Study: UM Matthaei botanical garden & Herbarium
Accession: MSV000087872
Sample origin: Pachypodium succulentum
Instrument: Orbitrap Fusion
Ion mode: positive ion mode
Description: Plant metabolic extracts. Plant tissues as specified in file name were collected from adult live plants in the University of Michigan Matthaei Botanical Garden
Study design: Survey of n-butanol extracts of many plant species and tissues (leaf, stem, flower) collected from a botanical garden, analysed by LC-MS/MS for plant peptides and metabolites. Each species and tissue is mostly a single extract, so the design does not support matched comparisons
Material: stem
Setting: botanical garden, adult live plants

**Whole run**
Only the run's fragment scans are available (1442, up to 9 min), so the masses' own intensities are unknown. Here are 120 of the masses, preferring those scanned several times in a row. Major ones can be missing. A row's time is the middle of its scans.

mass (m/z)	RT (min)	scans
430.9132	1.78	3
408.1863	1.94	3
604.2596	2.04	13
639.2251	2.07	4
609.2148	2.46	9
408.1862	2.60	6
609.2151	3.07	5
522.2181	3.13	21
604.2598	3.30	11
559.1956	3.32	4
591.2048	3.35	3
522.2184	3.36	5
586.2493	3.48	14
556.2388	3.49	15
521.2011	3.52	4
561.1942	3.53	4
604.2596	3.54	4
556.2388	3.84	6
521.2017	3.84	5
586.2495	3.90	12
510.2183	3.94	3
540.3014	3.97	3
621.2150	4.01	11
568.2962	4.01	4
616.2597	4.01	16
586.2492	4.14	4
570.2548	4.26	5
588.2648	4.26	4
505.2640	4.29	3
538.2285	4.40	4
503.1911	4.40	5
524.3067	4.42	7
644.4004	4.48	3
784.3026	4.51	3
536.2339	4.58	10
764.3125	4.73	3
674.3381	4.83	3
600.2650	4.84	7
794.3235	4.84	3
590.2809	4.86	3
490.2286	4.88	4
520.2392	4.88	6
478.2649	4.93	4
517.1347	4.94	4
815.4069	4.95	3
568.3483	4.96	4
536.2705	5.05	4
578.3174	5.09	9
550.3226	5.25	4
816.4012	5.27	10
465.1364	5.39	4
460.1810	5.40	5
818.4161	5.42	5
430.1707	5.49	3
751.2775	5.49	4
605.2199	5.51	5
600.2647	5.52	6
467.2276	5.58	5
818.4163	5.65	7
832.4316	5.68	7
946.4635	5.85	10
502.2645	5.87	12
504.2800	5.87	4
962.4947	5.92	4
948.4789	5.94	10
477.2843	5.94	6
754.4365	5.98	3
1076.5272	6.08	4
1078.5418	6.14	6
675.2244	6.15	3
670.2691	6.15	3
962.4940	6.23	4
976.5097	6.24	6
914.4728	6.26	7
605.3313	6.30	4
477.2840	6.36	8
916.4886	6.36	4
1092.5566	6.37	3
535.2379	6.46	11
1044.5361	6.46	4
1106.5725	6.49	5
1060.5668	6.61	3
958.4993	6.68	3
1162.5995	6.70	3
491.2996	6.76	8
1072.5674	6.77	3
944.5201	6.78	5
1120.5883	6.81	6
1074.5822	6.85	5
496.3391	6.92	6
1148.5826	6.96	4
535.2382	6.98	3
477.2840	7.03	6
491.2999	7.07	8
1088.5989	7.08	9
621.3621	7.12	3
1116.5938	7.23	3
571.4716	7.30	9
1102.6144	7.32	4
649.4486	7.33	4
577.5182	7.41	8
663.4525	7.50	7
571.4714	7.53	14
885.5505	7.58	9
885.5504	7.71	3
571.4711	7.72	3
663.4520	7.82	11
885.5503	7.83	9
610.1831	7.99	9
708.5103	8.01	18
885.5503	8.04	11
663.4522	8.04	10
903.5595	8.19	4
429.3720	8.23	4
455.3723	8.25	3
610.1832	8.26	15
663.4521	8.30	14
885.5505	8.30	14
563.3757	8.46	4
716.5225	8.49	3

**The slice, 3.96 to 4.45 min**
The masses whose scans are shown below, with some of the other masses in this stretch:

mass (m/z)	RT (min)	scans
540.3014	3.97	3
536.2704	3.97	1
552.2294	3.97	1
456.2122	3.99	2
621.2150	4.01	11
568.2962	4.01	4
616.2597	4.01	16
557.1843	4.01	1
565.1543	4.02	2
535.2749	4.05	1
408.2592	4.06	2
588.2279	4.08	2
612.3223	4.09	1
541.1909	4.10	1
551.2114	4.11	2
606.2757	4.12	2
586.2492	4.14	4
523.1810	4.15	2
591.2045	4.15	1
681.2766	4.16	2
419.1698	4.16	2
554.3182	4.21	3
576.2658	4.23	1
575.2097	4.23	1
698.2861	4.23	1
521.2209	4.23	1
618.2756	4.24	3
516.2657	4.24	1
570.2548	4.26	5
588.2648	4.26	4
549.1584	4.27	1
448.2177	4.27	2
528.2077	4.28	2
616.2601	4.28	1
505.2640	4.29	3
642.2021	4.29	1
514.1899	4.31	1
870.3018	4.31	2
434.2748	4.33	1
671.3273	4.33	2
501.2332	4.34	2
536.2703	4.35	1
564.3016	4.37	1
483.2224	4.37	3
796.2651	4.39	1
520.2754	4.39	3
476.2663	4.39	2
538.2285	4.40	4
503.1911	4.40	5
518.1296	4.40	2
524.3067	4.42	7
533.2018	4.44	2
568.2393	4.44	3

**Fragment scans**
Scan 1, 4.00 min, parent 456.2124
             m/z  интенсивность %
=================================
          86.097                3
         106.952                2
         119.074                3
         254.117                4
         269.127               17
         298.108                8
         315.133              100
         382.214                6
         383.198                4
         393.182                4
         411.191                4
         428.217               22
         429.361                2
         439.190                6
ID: [M+H]+ of C24H29N3O6; a weak lead is Renieramide, CC(C)CC1NC(=O)C(N)Cc2ccc(O)c(c2)Oc2ccc(cc2)CC(C(=O)O)NC1=O or something close to it. Estimated probability 0.53. Likely class: Carboxylic acids and derivatives.
Fragment ions: 428.217 C23H30N3O5+ (CO lost) | 315.133 C17H19N2O4+ | 298.108 C17H16NO4+ | 269.127 C16H17N2O2+

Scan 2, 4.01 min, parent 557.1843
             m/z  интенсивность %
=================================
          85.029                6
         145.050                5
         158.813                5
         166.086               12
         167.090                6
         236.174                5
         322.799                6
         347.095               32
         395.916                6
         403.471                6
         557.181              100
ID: Tentative composition C23H34NaO14+. Estimated probability 0.66.
Fragment ions: 557.181 C23H34NaO14+ (precursor) | 85.029 C4H5O2+

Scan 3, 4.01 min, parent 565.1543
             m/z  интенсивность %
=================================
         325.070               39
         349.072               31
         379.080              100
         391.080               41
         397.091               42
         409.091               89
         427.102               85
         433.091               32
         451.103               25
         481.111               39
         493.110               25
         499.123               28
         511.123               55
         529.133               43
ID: The ion is C26H29O14+. Estimated probability 1.00. Likely class: Flavonoids.
Fragment ions: 529.133 C26H25O12+ (2 H2O lost) | 511.123 C26H23O11+ (3 H2O lost) | 499.123 C25H23O11+ | 493.110 C26H21O10+ | 481.111 C25H21O10+ | 451.103 C24H19O9+ | 433.091 C24H17O8+ | 427.102 C22H19O9+ | 397.091 C21H17O8+ | 325.070 C18H13O6+

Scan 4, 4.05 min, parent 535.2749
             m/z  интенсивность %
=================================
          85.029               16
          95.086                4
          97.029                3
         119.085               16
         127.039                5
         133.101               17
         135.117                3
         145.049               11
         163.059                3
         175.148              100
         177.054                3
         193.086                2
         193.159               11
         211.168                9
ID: The ion is C25H43O12+. Estimated probability 0.99.
Fragment ions: 211.168 C13H23O2+ | 193.159 C13H21O+ | 175.148 C13H19+ | 133.101 C10H13+ | 127.039 C6H7O3+ | 119.085 C9H11+ | 85.029 C4H5O2+

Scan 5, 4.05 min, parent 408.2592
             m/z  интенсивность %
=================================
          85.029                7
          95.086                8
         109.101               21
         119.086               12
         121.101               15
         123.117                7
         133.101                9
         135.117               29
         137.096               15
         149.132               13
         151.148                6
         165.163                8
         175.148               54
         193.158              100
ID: Likely formula C19H34O8 ([M+NH4]+, ion C19H38NO8+). Estimated probability 0.98.
Fragment ions: 193.158 C13H21O+ | 175.148 C13H19+ | 165.163 C12H21+ | 151.148 C11H19+ | 149.132 C11H17+ | 137.096 C9H13O+ | 135.117 C10H15+ | 133.101 C10H13+ | 123.117 C9H15+ | 121.101 C9H13+ | 119.086 C9H11+ | 109.101 C8H13+ | 95.086 C7H11+ | 85.029 C4H5O2+

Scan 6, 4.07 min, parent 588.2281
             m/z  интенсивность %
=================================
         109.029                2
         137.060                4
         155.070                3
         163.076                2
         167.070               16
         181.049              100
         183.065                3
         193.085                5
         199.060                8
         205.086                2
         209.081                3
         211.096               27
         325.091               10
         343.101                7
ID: Likely formula C26H34O14 ([M+NH4]+, ion C26H38NO14+). Estimated probability 0.72.
Fragment ions: 343.101 C15H19O9+ | 325.091 C15H17O8+ | 211.096 C11H15O4+ | 199.060 C9H11O5+ | 193.085 C11H13O3+ | 181.049 C9H9O4+ | 167.070 C9H11O3+ | 137.060 C8H9O2+

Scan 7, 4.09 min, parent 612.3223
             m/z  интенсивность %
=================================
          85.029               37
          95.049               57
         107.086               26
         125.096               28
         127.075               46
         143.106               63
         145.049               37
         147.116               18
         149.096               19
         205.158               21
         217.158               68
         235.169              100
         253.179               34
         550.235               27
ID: Likely formula C27H46O14 ([M+NH4]+, ion C27H50NO14+). Estimated probability 0.81.
Fragment ions: 253.179 C15H25O3+ | 235.169 C15H23O2+ | 217.158 C15H21O+ | 205.158 C14H21O+ | 149.096 C10H13O+ | 147.116 C11H15+ | 143.106 C8H15O2+ | 127.075 C7H11O2+ | 125.096 C8H13O+ | 107.086 C8H11+ | 95.049 C6H7O+ | 85.029 C4H5O2+
Candidates for C27H46O14 [M+NH4]+, with the chance of each: C=C1CCC(O)C2(CO)CCC(C(C)(C)O)C(OC3OC(COC4OC(CO)C(O)C(O)C4O)C(O)C(O)C3O)C12, p=15% | OCC1OC(OC2C(OC3CC4CCC(O)CC4OC3C3CCC(O)CC3)OC(CO)C(O)C2O)C(O)C(O)C1O, p=5% | OCC1OC(OC2CC3OC(C4CCC(O)CC4)CCC3C(OC3OC(CO)C(O)C(O)C3O)C2)C(O)C(O)C1O, p=3% | something else, p=77%

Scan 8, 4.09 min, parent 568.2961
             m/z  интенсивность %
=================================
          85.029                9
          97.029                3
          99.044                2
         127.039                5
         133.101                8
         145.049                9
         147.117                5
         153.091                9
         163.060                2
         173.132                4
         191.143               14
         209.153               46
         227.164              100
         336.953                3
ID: Likely formula C25H42O13 ([M+NH4]+, ion C25H46NO13+). Estimated probability 0.99.
Fragment ions: 227.164 C13H23O3+ | 209.153 C13H21O2+ | 191.143 C13H19O+ | 153.091 C9H13O2+ | 147.117 C11H15+ | 133.101 C10H13+ | 127.039 C6H7O3+ | 85.029 C4H5O2+

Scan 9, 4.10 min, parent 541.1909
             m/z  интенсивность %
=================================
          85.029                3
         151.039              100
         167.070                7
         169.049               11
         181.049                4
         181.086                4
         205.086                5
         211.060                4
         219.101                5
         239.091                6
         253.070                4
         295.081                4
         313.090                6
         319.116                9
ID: Likely formula C25H32O13 ([M+H]+, ion C25H33O13+). Estimated probability 0.94.
Fragment ions: 319.116 C17H19O6+ | 313.090 C14H17O8+ | 239.091 C12H15O5+ | 219.101 C13H15O3+ | 205.086 C12H13O3+ | 181.086 C10H13O3+ | 169.049 C8H9O4+ | 167.070 C9H11O3+ | 151.039 C8H7O3+

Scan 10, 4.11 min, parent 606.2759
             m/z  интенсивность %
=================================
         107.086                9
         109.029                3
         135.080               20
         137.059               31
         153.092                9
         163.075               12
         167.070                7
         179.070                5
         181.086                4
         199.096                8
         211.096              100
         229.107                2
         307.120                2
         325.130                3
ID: Likely formula C27H40O14 ([M+NH4]+, ion C27H44NO14+). Estimated probability 0.97.
Fragment ions: 211.096 C11H15O4+ | 199.096 C10H15O4+ | 181.086 C10H13O3+ | 179.070 C10H11O3+ | 167.070 C9H11O3+ | 163.075 C10H11O2+ | 153.092 C9H13O2+ | 137.059 C8H9O2+ | 135.080 C9H11O+ | 107.086 C8H11+

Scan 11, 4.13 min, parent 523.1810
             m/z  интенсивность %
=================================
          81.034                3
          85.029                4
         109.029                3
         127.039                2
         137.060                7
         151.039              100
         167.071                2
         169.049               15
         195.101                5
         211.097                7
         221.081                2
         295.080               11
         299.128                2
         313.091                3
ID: Likely formula C25H30O12 ([M+H]+, ion C25H31O12+). Estimated probability 0.85. Likely class: Tannins.
Fragment ions: 295.080 C14H15O7+ | 211.097 C11H15O4+ | 195.101 C11H15O3+ | 169.049 C8H9O4+ | 151.039 C8H7O3+ | 137.060 C8H9O2+

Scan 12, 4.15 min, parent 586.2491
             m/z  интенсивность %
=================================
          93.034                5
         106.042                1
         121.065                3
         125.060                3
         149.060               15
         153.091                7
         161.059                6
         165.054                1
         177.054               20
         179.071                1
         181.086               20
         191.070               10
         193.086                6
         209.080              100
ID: [M+NH4]+ of C27H36O13; a weak lead is Citrusin B, COc1cc(C(O)C(CO)Oc2c(OC)cc(C=CCO)cc2OC)ccc1OC1OC(CO)C(O)C(O)C1O or something close to it. Estimated probability 0.52.
Fragment ions: 209.080 C11H13O4+ | 193.086 C11H13O3+ | 191.070 C11H11O3+ | 181.086 C10H13O3+ | 177.054 C10H9O3+ | 161.059 C10H9O2+ | 153.091 C9H13O2+ | 149.060 C9H9O2+ | 93.034 C6H5O+
Candidates for C27H36O13 [M+NH4]+, with the chance of each: Citrusin B, COc1cc(C(O)C(CO)Oc2c(OC)cc(C=CCO)cc2OC)ccc1OC1OC(CO)C(O)C(O)C1O, p=30% | Guaiacylglycerol beta-sinapyl ether 7-O-glucoside, COc1cc(C(OC2OC(CO)C(O)C(O)C2O)C(CO)Oc2c(OC)cc(C=CCO)cc2OC)ccc1O, p=11% | COc1cc(C(O)C(CO)Oc2c(OC)cc(C=CCOC3OC(CO)C(O)C(O)C3O)cc2OC)ccc1O, p=3% | something else, p=56%

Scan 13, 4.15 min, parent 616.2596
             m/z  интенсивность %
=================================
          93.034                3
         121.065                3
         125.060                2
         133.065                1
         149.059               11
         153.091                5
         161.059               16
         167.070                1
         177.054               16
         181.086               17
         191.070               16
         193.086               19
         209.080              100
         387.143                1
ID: [M+NH4]+ of C28H38O14; a weak lead is COc1cc(C=CCO)cc(OC)c1OC(CO)C(O)c1cc(OC)c(OC2OC(CO)C(O)C(O)C2O)c(OC)c1 or something close to it. Estimated probability 0.52. Likely class: Lignan glycosides.
Fragment ions: 209.080 C11H13O4+ | 193.086 C11H13O3+ | 191.070 C11H11O3+ | 181.086 C10H13O3+ | 177.054 C10H9O3+ | 161.059 C10H9O2+ | 153.091 C9H13O2+ | 149.059 C9H9O2+
Candidates for C28H38O14 [M+NH4]+, with the chance of each: COc1cc(C=CCO)cc(OC)c1OC(CO)C(O)c1cc(OC)c(OC2OC(CO)C(O)C(O)C2O)c(OC)c1, p=11% | COc1cc(C(O)C(COC2OC(CO)C(O)C(O)C2O)Oc2c(OC)cc(C=CCO)cc2OC)cc(OC)c1O, p=9% | COc1cc(C(O)C(CO)Oc2c(OC)cc(C=CCOC3OC(CO)C(O)C(O)C3O)cc2OC)cc(OC)c1O, p=4% | COc1cc(C(O)C(COC2C(O)OC(CO)C(O)C2O)Oc2c(OC)cc(C=CCO)cc2OC)cc(OC)c1O, p=3% | something else, p=73%

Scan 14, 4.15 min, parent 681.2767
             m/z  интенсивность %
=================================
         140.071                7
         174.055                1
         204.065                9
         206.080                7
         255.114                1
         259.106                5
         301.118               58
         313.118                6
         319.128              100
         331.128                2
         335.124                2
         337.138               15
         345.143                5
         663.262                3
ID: Fragments with one fitting formula: 140.071 C7H10NO2+. Candidate ion formulas, none certain: C34H41N4O11+, score 0.19. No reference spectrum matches.

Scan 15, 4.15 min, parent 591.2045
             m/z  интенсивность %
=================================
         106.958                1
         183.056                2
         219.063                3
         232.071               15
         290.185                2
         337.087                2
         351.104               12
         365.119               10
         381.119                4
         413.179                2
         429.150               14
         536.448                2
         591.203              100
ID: Appears at about the same time as scan 12, and together they fit one molecule, C27H36O13, as [M+NH4]+ there and [M+Na]+ here. [M+Na]+ of C27H36O13; a weak lead is Citrusin B, COc1cc(C(O)C(CO)Oc2c(OC)cc(C=CCO)cc2OC)ccc1OC1OC(CO)C(O)C(O)C1O or something close to it. Estimated probability 0.59. Likely class: Lignan glycosides.
Fragment ions: 591.203 C27H36NaO13+ (precursor) | 429.150 C21H26NaO8+ | 381.119 C18H21O9+ | 365.119 C16H22NaO8+ | 351.104 C15H20NaO8+ | 232.071 C11H13NaO4+• | 219.063 C10H12NaO4+

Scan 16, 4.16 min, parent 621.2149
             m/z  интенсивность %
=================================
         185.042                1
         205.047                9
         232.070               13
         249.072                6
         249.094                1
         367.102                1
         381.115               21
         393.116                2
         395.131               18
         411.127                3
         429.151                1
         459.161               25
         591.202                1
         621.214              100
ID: Comes out with scan 13, and the two masses fit one molecule, C28H38O14, as [M+NH4]+ there and [M+Na]+ here. The ion is then C28H38NaO14+.
Fragment ions: 621.214 C28H38NaO14+ (precursor) | 591.202 C27H36NaO13+ (CH2O lost) | 459.161 C22H28NaO9+ | 429.151 C21H26NaO8+ | 395.131 C17H24NaO9+ | 381.115 C16H22NaO9+ | 249.072 C11H14NaO5+ | 232.070 C11H13NaO4+• | 205.047 C9H10NaO4+
Candidates for C28H38O14 [M+Na]+, with the chance of each: COc1cc(C=CCO)cc(OC)c1OC(CO)C(O)c1cc(OC)c(OC2OC(CO)C(O)C(O)C2O)c(OC)c1, p=44% | COc1cc(C(O)C(COC2OC(CO)C(O)C(O)C2O)Oc2c(OC)cc(CC=CO)cc2OC)cc(OC)c1O, p=4% | COc1cc(OC(CO)C(O)c2cc(OC)c(OC3OC(CO)C(O)C(O)C3O)c(OC)c2)c(OC)cc1C=CCO, p=4% | something else, p=48%

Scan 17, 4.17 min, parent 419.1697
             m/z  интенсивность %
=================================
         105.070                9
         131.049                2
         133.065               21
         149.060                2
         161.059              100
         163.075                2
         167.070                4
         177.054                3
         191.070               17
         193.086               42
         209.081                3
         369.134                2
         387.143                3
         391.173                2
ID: The ion is C22H27O8+. Estimated probability 1.00.
Fragment ions: 193.086 C11H13O3+ | 191.070 C11H11O3+ | 161.059 C10H9O2+ | 133.065 C9H9O+ | 105.070 C8H9+
Candidates, with the chance of each: COc1cc(C(O)C(CO)Oc2c(OC)cc(C=CCO)cc2OC)cc(OC)c1O as [M+H-H2O]+, p=9% | syringaresinol, COc1cc(C2OCC3C(c4cc(OC)c(O)c(OC)c4)OCC23)cc(OC)c1O as [M+H]+, p=6% | something else, p=85%

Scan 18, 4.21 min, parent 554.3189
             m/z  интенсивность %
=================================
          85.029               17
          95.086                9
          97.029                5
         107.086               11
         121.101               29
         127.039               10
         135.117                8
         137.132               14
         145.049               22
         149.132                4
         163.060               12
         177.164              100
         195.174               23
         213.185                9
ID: Level 3: related to the [M+NH4]+ ion of a known compound, CC(O)C=CC1C(C)CC(OC2OC(COC3OCC(O)(CO)C3O)C(O)C(O)C2O)CC1(C)C, with +CH2O (+30.0106 Da). That gives C25H44O12 ([M+NH4]+). The link is tentative.
Fragment ions: 213.185 C13H25O2+ | 195.174 C13H23O+ | 177.164 C13H21+ | 163.060 C6H11O5+ | 137.132 C10H17+ | 135.117 C10H15+ | 127.039 C6H7O3+ | 121.101 C9H13+ | 107.086 C8H11+ | 97.029 C5H5O2+ | 95.086 C7H11+ | 85.029 C4H5O2+

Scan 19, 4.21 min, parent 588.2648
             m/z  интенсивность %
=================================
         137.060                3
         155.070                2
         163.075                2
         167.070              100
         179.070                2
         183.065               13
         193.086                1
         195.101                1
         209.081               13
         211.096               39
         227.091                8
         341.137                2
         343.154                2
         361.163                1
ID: Likely formula C27H38O13 ([M+NH4]+, ion C27H42NO13+). Estimated probability 0.99.
Fragment ions: 227.091 C11H15O5+ | 211.096 C11H15O4+ | 209.081 C11H13O4+ | 183.065 C9H11O4+ | 167.070 C9H11O3+
Candidates for C27H38O13 [M+NH4]+, with the chance of each: COc1cc(C(O)C(CO)Oc2c(OC)cc(CCCO)cc2OC)ccc1OC1OC(CO)C(O)C(O)C1O, p=12% | something else, p=88%

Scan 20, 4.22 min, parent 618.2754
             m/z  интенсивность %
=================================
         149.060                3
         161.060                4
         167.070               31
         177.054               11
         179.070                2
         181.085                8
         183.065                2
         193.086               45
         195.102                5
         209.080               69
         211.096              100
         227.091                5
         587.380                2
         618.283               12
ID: Likely formula C28H40O14 ([M+NH4]+, ion C28H44NO14+). Estimated probability 0.99. Likely class: Lignan glycosides.
Fragment ions: 227.091 C11H15O5+ | 211.096 C11H15O4+ | 209.080 C11H13O4+ | 195.102 C11H15O3+ | 193.086 C11H13O3+ | 181.085 C10H13O3+ | 177.054 C10H9O3+ | 167.070 C9H11O3+
Candidates for C28H40O14 [M+NH4]+, with the chance of each: COc1cc(C(OC2OC(CO)C(O)C(O)C2O)C(CO)Oc2c(OC)cc(CCCO)cc2OC)cc(OC)c1O (in silico), p=6% | COc1cc(CCCO)cc(OC)c1OC(CO)C(O)c1cc(OC)c(OC2OC(CO)C(O)C(O)C2O)c(OC)c1 (in silico), p=4% | COc1cc(C(O)C(COC2OC(CO)C(O)C(O)C2O)Oc2c(OC)cc(CCCO)cc2OC)cc(OC)c1O (in silico), p=3% | something else, p=87%

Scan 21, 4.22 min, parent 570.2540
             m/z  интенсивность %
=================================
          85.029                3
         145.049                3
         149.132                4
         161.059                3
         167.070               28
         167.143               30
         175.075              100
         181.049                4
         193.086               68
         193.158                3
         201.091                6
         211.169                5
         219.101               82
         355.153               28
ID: Likely formula C27H36O12 ([M+NH4]+, ion C27H40NO12+). Estimated probability 0.96.
Fragment ions: 219.101 C13H15O3+ | 211.169 C13H23O2+ | 201.091 C13H13O2+ | 193.086 C11H13O3+ | 175.075 C11H11O2+ | 167.143 C11H19O+ | 167.070 C9H11O3+

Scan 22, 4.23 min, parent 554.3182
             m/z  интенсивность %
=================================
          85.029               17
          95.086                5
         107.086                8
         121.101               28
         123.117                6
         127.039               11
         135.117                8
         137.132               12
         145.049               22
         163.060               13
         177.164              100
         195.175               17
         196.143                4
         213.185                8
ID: Likely formula C25H44O12 ([M+NH4]+, ion C25H48NO12+). Estimated probability 0.97.
Fragment ions: 213.185 C13H25O2+ | 195.175 C13H23O+ | 177.164 C13H21+ | 163.060 C6H11O5+ | 137.132 C10H17+ | 135.117 C10H15+ | 127.039 C6H7O3+ | 123.117 C9H15+ | 121.101 C9H13+ | 107.086 C8H11+ | 95.086 C7H11+ | 85.029 C4H5O2+

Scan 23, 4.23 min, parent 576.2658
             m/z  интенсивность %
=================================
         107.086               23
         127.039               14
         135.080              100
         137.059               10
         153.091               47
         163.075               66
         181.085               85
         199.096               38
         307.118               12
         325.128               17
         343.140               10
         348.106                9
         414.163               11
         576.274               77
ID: Fragments with one fitting formula: 135.080 C9H11O+, 127.039 C6H7O3+, 107.086 C8H11+. Formula: undetermined. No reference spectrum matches.

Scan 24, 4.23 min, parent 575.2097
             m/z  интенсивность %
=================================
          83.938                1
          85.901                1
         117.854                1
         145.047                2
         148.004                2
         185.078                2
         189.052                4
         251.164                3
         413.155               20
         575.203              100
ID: Elutes with scan 21, and the two masses fit one molecule, C27H36O12, as [M+NH4]+ there and [M+Na]+ here. Going by this scan only: Candidate ion formulas, none certain: C27H36NaO12+, score 0.48. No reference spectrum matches.

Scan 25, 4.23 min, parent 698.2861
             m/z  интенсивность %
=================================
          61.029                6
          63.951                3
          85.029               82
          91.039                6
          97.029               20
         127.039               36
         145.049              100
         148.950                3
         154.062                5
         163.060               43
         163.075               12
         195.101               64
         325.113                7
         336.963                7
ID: Likely formula C29H44O18 ([M+NH4]+, ion C29H48NO18+). Estimated probability 0.85. Likely class: Organooxygen compounds.
Fragment ions: 325.113 C12H21O10+ | 195.101 C11H15O3+ | 163.075 C10H11O2+ | 163.060 C6H11O5+ | 127.039 C6H7O3+ | 97.029 C5H5O2+ | 91.039 C3H7O3+ | 85.029 C4H5O2+ | 61.029 C2H5O2+

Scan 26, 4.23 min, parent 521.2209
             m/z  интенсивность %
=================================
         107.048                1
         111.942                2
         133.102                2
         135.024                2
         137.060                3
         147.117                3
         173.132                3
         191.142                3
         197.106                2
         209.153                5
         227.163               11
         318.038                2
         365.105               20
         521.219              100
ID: Fragments with one fitting formula: 173.132 C13H17+, 147.117 C11H15+, 133.102 C10H13+. Formula: undetermined. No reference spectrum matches.

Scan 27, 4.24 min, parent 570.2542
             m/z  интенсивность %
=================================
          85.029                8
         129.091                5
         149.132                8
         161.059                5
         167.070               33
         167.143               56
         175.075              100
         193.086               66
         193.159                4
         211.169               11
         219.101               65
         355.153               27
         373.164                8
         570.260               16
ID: Likely formula C27H36O12 ([M+NH4]+, ion C27H40NO12+). Estimated probability 0.95.
Fragment ions: 570.260 C27H40NO12+ (precursor) | 373.164 C21H25O6+ | 219.101 C13H15O3+ | 211.169 C13H23O2+ | 193.159 C13H21O+ | 193.086 C11H13O3+ | 175.075 C11H11O2+ | 167.143 C11H19O+ | 167.070 C9H11O3+ | 161.059 C10H9O2+ | 149.132 C11H17+ | 129.091 C7H13O2+ | 85.029 C4H5O2+

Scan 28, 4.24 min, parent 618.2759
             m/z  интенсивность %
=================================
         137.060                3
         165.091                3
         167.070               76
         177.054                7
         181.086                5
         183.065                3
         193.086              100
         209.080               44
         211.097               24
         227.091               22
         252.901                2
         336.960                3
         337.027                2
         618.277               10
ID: Likely formula C28H40O14 ([M+NH4]+, ion C28H44NO14+). Estimated probability 0.98.
Fragment ions: 618.277 C28H44NO14+ (precursor) | 227.091 C11H15O5+ | 211.097 C11H15O4+ | 209.080 C11H13O4+ | 193.086 C11H13O3+ | 181.086 C10H13O3+ | 177.054 C10H9O3+ | 167.070 C9H11O3+

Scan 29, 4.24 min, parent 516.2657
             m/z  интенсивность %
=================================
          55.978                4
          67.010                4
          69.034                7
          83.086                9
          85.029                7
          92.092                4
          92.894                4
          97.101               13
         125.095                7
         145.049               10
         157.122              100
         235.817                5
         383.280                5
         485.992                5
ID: Fragments with one fitting formula: 157.122 C9H17O2+, 97.101 C7H13+, 85.029 C4H5O2+, 83.086 C6H11+, 69.034 C4H5O+. Formula: undetermined. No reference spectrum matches.

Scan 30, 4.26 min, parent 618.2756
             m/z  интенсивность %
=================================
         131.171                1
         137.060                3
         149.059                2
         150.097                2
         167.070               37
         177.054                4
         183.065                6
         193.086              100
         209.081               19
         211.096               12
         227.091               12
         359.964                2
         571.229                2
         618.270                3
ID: Likely formula C28H40O14 ([M+NH4]+, ion C28H44NO14+). Estimated probability 0.98.
Fragment ions: 618.270 C28H44NO14+ (precursor) | 227.091 C11H15O5+ | 211.096 C11H15O4+ | 209.081 C11H13O4+ | 193.086 C11H13O3+ | 183.065 C9H11O4+ | 167.070 C9H11O3+

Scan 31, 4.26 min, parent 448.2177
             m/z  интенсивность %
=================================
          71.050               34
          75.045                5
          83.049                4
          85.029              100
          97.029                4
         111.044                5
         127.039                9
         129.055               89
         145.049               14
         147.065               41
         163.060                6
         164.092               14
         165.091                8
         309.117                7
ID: [M+NH4]+ of C20H30O10; a weak lead is CC1OC(OC2C(O)C(CO)OC(OCCc3ccccc3)C2O)C(O)C(O)C1O or something close to it. Estimated probability 0.52. Likely class: Organooxygen compounds.
Fragment ions: 309.117 C12H21O9+ | 165.091 C10H13O2+ | 164.092 C6H14NO4+ | 163.060 C6H11O5+ | 147.065 C6H11O4+ | 129.055 C6H9O3+ | 127.039 C6H7O3+ | 111.044 C6H7O2+ | 97.029 C5H5O2+ | 85.029 C4H5O2+ | 83.049 C5H7O+ | 75.045 C3H7O2+ | 71.050 C4H7O+

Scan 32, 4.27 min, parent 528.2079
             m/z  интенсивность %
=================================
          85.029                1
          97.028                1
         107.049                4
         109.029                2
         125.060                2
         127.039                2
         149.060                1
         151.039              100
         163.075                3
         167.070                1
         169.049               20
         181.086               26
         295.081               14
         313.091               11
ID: Likely formula C24H30O12 ([M+NH4]+, ion C24H34NO12+). Estimated probability 0.99. Likely class: Tannins.
Fragment ions: 313.091 C14H17O8+ | 295.081 C14H15O7+ | 181.086 C10H13O3+ | 169.049 C8H9O4+ | 151.039 C8H7O3+

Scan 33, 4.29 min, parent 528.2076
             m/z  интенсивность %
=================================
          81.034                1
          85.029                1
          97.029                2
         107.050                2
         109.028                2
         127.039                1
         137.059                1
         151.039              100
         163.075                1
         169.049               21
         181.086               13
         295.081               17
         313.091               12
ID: Likely formula C24H30O12 ([M+NH4]+, ion C24H34NO12+). Estimated probability 0.99. Likely class: Tannins.
Fragment ions: 313.091 C14H17O8+ | 295.081 C14H15O7+ | 181.086 C10H13O3+ | 169.049 C8H9O4+ | 151.039 C8H7O3+

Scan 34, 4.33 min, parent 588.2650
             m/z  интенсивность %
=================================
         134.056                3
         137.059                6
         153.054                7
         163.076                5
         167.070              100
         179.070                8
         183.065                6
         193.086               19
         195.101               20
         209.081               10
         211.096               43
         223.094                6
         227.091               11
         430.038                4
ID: Likely formula C27H38O13 ([M+NH4]+, ion C27H42NO13+). Estimated probability 0.98.
Fragment ions: 227.091 C11H15O5+ | 211.096 C11H15O4+ | 209.081 C11H13O4+ | 195.101 C11H15O3+ | 193.086 C11H13O3+ | 183.065 C9H11O4+ | 179.070 C10H11O3+ | 167.070 C9H11O3+ | 163.076 C10H11O2+ | 153.054 C8H9O3+ | 137.059 C8H9O2+
Candidates for C27H38O13 [M+NH4]+, with the chance of each: COc1cc(C(O)C(CO)Oc2c(OC)cc(CCCO)cc2OC)ccc1OC1OC(CO)C(O)C(O)C1O, p=12% | something else, p=88%

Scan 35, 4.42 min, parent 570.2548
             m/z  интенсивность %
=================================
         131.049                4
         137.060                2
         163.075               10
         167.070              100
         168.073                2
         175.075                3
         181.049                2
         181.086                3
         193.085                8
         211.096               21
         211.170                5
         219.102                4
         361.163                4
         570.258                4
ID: Likely formula C27H36O12 ([M+NH4]+, ion C27H40NO12+). Estimated probability 0.97.
Fragment ions: 570.258 C27H40NO12+ (precursor) | 361.163 C20H25O6+ | 211.170 C13H23O2+ | 211.096 C11H15O4+ | 193.085 C11H13O3+ | 167.070 C9H11O3+ | 163.075 C10H11O2+

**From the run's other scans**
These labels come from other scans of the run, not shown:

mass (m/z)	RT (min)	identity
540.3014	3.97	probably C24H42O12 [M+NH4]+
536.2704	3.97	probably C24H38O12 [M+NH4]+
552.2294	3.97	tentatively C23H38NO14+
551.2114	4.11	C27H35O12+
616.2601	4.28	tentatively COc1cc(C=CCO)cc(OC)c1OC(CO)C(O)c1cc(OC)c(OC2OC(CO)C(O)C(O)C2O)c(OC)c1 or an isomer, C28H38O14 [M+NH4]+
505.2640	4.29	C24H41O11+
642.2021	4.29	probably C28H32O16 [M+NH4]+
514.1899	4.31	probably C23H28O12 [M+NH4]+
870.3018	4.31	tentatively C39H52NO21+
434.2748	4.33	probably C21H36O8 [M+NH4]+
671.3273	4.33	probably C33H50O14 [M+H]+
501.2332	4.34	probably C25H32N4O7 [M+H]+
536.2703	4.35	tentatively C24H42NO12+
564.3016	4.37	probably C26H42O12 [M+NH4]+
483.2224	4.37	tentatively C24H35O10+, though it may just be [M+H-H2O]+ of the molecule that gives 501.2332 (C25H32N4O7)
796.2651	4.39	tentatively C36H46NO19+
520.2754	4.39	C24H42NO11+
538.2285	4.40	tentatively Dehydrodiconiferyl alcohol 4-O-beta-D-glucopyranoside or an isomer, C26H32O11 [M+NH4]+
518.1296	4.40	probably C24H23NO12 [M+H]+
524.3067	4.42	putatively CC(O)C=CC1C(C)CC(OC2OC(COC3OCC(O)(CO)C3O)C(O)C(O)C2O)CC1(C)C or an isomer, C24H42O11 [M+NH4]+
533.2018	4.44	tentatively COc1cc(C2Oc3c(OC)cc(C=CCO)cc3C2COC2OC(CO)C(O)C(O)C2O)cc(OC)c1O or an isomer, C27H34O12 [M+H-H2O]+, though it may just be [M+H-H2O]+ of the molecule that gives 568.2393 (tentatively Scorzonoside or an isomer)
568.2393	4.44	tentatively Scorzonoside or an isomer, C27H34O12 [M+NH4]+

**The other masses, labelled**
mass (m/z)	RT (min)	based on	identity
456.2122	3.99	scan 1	tentatively Renieramide or an isomer, C24H29N3O6 [M+H]+
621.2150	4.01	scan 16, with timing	probably [M+Na]+ of the molecule that gives 616.2597 (C28H38O14)
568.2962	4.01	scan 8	probably C25H42O13 [M+NH4]+
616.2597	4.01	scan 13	tentatively COc1cc(C=CCO)cc(OC)c1OC(CO)C(O)c1cc(OC)c(OC2OC(CO)C(O)C(O)C2O)c(OC)c1 or an isomer, C28H38O14 [M+NH4]+
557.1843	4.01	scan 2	tentatively C23H34NaO14+
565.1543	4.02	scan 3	C26H29O14+
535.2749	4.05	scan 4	C25H43O12+
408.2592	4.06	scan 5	probably C19H34O8 [M+NH4]+
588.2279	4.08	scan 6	probably C26H34O14 [M+NH4]+
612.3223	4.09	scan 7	probably C27H46O14 [M+NH4]+
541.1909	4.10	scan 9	probably C25H32O13 [M+H]+
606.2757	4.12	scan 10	probably C27H40O14 [M+NH4]+
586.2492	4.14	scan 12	tentatively Citrusin B or an isomer, C27H36O13 [M+NH4]+
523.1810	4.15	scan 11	probably C25H30O12 [M+H]+
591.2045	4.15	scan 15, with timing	probably [M+Na]+ of the molecule that gives 586.2492 (tentatively Citrusin B or an isomer)
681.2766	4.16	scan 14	not assigned
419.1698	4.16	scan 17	C22H27O8+
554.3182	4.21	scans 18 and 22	probably C25H44O12 [M+NH4]+
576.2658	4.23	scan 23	not assigned
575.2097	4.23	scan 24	not assigned
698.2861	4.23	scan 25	probably C29H44O18 [M+NH4]+
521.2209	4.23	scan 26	not assigned
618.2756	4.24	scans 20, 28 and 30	probably C28H40O14 [M+NH4]+
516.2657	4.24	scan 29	not assigned
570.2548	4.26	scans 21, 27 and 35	probably C27H36O12 [M+NH4]+
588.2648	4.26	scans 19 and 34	probably C27H38O13 [M+NH4]+
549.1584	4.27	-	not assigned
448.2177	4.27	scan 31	tentatively CC1OC(OC2C(O)C(CO)OC(OCCc3ccccc3)C2O)C(O)C(O)C1O or an isomer, C20H30O10 [M+NH4]+
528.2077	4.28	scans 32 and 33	probably C24H30O12 [M+NH4]+
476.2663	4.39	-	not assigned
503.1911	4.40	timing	probably [M+H-H2O]+ of the molecule that gives 538.2285 (C26H32O11)

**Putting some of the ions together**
- At 4.01 min, 2 masses probably come from one molecule, tentatively COc1cc(C=CCO)cc(OC)c1OC(CO)C(O)c1cc(OC)c(OC2OC(CO)C(O)C(O)C2O)c(OC)c1 or an isomer (C28H38O14): 616.2597 [M+NH4]+ and 621.2150 [M+Na]+.
- At 4.14 min, 2 masses probably come from one molecule, tentatively Citrusin B or an isomer (C27H36O13): 586.2492 [M+NH4]+ and 591.2045 [M+Na]+.
- At 4.40 min, 2 masses probably come from one molecule, tentatively Dehydrodiconiferyl alcohol 4-O-beta-D-glucopyranoside or an isomer (C26H32O11): 538.2285 [M+NH4]+ and 503.1911 [M+H-H2O]+.